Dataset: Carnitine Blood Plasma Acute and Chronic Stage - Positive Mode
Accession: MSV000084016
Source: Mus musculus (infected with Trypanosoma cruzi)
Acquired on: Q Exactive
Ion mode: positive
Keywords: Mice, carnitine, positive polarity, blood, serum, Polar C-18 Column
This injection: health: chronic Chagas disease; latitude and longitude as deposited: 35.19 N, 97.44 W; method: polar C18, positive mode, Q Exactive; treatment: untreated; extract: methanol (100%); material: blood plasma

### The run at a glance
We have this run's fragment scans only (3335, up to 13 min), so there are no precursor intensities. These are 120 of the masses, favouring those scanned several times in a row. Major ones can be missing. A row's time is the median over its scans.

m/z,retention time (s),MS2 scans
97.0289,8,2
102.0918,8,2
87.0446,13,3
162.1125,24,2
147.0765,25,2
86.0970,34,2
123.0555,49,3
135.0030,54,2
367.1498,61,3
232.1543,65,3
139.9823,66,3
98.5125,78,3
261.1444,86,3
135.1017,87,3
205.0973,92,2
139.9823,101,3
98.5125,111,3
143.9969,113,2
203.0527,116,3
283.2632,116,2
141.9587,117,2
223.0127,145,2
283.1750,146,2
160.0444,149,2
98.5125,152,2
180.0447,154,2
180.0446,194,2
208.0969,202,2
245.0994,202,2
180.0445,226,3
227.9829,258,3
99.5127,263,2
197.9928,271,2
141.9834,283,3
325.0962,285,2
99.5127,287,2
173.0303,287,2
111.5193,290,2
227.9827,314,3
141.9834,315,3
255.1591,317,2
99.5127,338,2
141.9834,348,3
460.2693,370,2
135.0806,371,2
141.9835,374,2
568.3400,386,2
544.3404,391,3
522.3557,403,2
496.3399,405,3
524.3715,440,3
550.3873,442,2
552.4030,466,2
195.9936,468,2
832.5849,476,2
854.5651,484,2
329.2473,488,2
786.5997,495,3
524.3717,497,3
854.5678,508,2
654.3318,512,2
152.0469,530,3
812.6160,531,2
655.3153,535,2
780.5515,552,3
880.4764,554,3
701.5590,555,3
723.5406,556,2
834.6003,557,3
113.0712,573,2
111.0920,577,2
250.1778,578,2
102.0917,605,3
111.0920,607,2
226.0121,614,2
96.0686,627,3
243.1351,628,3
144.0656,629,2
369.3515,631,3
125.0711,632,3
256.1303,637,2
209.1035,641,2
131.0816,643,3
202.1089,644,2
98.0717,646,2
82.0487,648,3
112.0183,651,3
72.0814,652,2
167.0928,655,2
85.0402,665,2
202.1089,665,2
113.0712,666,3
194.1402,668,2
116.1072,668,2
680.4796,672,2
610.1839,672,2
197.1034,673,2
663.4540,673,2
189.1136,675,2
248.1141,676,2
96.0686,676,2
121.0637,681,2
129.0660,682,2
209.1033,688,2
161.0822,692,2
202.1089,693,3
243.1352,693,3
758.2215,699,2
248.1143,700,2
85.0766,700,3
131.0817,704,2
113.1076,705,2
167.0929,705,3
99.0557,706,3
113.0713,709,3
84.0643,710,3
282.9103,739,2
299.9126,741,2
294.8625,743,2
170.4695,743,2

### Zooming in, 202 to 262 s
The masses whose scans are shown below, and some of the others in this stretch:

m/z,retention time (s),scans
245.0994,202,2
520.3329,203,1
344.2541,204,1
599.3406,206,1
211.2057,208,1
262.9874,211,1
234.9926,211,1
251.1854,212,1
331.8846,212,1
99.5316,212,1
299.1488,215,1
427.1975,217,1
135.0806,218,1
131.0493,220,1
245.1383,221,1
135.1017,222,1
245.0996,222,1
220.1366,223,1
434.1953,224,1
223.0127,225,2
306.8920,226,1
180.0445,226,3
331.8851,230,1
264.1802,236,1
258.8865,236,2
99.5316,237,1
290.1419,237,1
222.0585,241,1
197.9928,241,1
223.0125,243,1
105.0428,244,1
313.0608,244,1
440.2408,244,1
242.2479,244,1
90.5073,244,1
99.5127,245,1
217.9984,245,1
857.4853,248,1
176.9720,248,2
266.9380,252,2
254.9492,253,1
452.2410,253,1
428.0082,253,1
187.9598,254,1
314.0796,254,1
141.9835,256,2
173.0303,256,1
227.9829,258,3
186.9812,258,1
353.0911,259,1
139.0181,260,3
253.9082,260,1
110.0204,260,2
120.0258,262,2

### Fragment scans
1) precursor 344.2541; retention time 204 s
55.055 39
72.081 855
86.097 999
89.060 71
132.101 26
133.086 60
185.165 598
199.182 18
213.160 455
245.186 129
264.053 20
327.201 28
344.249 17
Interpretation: C17H34N3O4+; most likely C17H33N3O4 as [M+H]+. No structure assigned. Likely class: Polypeptides.
Possible structures for C17H33N3O4 [M+H]+ (probability): Val-Ile-Ile, CCC(C)C(NC(=O)C(NC(=O)C(N)C(C)C)C(C)CC)C(=O)O: 6%; Val-Ile-Leu, CCC(C)C(NC(=O)C(N)C(C)C)C(=O)NC(CC(C)C)C(=O)O: 4%; Val-Leu-Ile, CCC(C)C(NC(=O)C(CC(C)C)NC(=O)C(N)C(C)C)C(=O)O: 3%; other: 87%
Fragment ions: m/z 245.186 C12H25N2O3+ loss of C5H9NO; m/z 213.160 C11H21N2O2+; m/z 185.165 C10H21N2O+; m/z 86.097 C5H12N+; m/z 72.081 C4H10N+

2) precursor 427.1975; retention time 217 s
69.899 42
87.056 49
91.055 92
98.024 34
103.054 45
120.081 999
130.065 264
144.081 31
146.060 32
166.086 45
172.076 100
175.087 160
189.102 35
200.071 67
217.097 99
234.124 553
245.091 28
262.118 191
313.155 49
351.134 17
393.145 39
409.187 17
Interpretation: [M+H]+ of C22H26N4O5; probably Asn-Phe-Phe, NC(=O)CC(N)C(=O)NC(Cc1ccccc1)C(=O)NC(Cc1ccccc1)C(=O)O or a near isomer. Likely class: Polypeptides.
Fragment ions: m/z 313.155 C18H21N2O3+; m/z 262.118 C13H16N3O3+; m/z 234.124 C12H16N3O2+; m/z 217.097 C12H13N2O2+; m/z 200.071 C12H10NO2+; m/z 175.087 C10H11N2O+; m/z 172.076 C11H10NO+; m/z 166.086 C9H12NO2+; m/z 130.065 C9H8N+; m/z 120.081 C8H10N+; m/z 103.054 C8H7+; m/z 91.055 C7H7+; m/z 87.056 C3H7N2O+

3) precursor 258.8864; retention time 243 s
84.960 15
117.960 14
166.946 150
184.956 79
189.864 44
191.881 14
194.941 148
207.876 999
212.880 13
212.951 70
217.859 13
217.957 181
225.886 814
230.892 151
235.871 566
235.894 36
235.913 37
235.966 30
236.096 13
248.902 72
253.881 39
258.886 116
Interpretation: Likely iron adduct ion: Fe2C4H5NO5+.

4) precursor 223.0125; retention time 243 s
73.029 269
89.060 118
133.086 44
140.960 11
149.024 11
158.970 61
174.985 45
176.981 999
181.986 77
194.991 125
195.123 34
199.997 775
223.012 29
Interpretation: Small ions: 73.029 C3H5O2+.

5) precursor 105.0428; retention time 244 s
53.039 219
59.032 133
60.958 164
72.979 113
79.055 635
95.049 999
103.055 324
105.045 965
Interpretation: Small ions: 53.039 C4H5+.

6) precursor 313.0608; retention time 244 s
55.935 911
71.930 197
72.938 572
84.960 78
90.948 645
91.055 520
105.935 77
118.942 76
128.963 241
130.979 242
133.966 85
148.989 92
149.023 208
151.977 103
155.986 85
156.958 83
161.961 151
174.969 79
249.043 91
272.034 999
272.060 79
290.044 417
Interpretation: Reads as inorganic or metal-containing ion.

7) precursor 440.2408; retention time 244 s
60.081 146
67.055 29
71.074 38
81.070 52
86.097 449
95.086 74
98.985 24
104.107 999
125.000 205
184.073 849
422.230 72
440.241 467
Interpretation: Tentatively the lipid PC 11:0 (C19H38NO8P, [M+H]+).
Fragment ions: m/z 440.241 C19H39NO8P+ precursor; m/z 422.230 C19H37NO7P+ loss of H2O; m/z 184.073 C5H15NO4P+; m/z 125.000 C2H6O4P+; m/z 104.107 C5H14NO+; m/z 95.086 C7H11+; m/z 86.097 C5H12N+; m/z 81.070 C6H9+; m/z 60.081 C3H10N+

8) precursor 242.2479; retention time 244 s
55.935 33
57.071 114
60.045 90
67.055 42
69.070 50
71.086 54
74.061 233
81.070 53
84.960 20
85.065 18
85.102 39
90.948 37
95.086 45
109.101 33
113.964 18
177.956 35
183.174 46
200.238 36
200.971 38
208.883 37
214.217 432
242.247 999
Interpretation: C15H32NO+; most likely C15H31NO as [M+H]+. No structure assigned.
Fragment ions: m/z 242.247 C15H32NO+ precursor; m/z 214.217 C13H28NO+ loss of C2H4; m/z 200.238 C13H30N+ loss of C2H2O; m/z 183.174 C12H23O+ loss of C3H9N; m/z 109.101 C8H13+; m/z 95.086 C7H11+; m/z 85.102 C6H13+; m/z 85.065 C5H9O+; m/z 81.070 C6H9+; m/z 74.061 C3H8NO+; m/z 71.086 C5H11+; m/z 69.070 C5H9+; m/z 67.055 C5H7+; m/z 60.045 C2H6NO+; m/z 57.071 C4H9+

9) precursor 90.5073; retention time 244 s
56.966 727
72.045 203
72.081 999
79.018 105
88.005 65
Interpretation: No annotation.

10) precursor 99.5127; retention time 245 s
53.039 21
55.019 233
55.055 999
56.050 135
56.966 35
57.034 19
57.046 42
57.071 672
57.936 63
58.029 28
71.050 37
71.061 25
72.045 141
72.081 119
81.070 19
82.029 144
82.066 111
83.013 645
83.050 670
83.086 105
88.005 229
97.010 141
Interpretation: Unassigned.

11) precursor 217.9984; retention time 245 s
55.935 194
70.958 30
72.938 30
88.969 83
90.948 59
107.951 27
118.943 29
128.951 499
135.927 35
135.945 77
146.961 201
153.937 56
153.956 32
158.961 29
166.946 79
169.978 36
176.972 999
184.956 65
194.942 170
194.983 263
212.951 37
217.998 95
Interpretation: Reads as inorganic or metal-containing ion.

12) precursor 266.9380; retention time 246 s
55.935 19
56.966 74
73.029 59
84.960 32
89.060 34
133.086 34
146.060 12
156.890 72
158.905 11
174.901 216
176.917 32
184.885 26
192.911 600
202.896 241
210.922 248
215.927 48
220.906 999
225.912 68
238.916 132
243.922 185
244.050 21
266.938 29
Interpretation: Reads as inorganic or metal-containing ion.

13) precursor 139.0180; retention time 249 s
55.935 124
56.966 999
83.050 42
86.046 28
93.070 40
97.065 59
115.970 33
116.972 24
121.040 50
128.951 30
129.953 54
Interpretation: Likely calcium adduct ion: CaC4H7N2O+. A better scan would help confirm this.

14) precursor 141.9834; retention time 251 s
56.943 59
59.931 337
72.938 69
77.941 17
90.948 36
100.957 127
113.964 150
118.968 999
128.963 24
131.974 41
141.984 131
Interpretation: Reads as inorganic or metal-containing ion.

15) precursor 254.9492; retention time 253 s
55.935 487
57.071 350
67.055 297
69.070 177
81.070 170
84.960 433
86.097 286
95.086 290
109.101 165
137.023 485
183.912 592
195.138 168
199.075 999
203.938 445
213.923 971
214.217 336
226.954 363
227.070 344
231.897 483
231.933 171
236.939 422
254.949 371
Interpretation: Likely iron adduct ion: FeC4H9NO6S+. A better scan would help confirm this.

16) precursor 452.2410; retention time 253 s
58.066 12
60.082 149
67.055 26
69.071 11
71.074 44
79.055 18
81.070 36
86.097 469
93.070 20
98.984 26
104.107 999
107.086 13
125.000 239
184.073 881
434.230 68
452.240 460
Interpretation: C20H39NO8P+; most likely C20H38NO8P as [M+H]+. No structure assigned. Likely class: Glycerophospholipids.
Fragment ions: m/z 452.240 C20H39NO8P+ precursor; m/z 434.230 C20H37NO7P+ loss of H2O; m/z 184.073 C5H15NO4P+; m/z 125.000 C2H6O4P+; m/z 104.107 C5H14NO+; m/z 86.097 C5H12N+; m/z 60.082 C3H10N+

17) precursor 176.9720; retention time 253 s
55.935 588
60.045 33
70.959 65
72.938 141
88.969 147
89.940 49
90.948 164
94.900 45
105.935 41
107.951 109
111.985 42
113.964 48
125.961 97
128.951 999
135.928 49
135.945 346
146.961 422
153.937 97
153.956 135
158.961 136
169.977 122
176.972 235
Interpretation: Reads as inorganic or metal-containing ion.

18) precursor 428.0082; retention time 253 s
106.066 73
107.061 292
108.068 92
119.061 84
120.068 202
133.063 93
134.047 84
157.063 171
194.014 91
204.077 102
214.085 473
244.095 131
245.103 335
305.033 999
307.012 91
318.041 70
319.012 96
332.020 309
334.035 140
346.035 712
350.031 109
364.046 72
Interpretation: Small ions: 119.061 C7H7N2+, 107.061 C6H7N2+, 106.066 C7H8N+.

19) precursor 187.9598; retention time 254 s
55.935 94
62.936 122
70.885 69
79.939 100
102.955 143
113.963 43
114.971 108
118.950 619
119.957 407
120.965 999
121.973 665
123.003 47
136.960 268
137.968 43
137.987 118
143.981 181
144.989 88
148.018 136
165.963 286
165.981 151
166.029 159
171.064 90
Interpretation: Reads as inorganic or metal-containing ion.

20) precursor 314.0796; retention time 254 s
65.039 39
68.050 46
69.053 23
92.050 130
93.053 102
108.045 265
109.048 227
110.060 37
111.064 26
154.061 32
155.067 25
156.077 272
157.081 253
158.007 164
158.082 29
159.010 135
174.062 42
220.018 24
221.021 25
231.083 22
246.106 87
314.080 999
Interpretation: Small ions: 156.077 C6H10N3O2+, 154.061 C6H8N3O2+, 110.060 C6H8NO+, 108.045 C6H6NO+, 92.050 C6H6N+, 68.050 C4H6N+, 65.039 C5H5+.

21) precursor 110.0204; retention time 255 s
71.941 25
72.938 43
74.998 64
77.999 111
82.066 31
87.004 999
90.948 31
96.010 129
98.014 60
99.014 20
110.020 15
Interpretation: Reads as inorganic or metal-containing ion. A better scan would help confirm this.

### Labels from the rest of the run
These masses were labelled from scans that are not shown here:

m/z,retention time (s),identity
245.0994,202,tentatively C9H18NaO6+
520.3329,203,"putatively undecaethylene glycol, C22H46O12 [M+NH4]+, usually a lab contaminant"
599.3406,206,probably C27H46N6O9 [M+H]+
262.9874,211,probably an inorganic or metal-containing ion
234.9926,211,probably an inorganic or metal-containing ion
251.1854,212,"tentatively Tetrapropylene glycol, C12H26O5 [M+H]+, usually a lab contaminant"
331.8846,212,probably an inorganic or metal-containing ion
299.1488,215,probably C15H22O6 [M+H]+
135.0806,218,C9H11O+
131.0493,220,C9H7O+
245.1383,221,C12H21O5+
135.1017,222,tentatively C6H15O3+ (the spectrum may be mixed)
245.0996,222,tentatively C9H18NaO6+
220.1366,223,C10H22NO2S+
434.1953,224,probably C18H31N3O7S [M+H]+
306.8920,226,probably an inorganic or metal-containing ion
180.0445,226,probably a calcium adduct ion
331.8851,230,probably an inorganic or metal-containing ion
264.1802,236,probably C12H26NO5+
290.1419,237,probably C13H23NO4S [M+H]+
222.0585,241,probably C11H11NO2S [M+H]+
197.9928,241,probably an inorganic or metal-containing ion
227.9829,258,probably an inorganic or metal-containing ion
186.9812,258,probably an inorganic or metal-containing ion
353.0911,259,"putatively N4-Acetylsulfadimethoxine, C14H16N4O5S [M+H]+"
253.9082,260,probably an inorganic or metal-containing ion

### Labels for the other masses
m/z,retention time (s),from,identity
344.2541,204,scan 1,probably C17H33N3O4 [M+H]+
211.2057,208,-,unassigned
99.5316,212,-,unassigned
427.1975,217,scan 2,"likely Asn-Phe-Phe or an isomer, C22H26N4O5 [M+H]+"
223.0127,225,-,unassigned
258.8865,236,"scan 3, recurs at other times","probably an iron adduct ion (perhaps background, or a peak's tail)"
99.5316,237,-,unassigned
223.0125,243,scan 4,unassigned
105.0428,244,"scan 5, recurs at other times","unassigned (perhaps background, or a peak's tail)"
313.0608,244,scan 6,probably an inorganic or metal-containing ion
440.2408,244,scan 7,"tentatively PC 11:0, C19H38NO8P [M+H]+"
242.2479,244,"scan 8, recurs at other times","probably C15H31NO [M+H]+ (perhaps background, or a peak's tail)"
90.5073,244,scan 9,unassigned
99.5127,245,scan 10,unassigned
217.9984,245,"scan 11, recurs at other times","probably an inorganic or metal-containing ion (perhaps background, or a peak's tail)"
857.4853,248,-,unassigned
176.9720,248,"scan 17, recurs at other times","probably an inorganic or metal-containing ion (perhaps background, or a peak's tail)"
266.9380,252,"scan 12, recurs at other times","probably an inorganic or metal-containing ion (perhaps background, or a peak's tail)"
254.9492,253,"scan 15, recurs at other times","probably an iron adduct ion (perhaps background, or a peak's tail)"
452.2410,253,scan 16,probably C20H38NO8P [M+H]+
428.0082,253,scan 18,unassigned
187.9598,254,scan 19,probably an inorganic or metal-containing ion
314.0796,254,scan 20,unassigned
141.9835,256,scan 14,probably an inorganic or metal-containing ion
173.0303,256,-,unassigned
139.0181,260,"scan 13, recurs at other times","probably a calcium adduct ion (perhaps background, or a peak's tail)"
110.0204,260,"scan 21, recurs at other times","probably an inorganic or metal-containing ion (perhaps background, or a peak's tail)"
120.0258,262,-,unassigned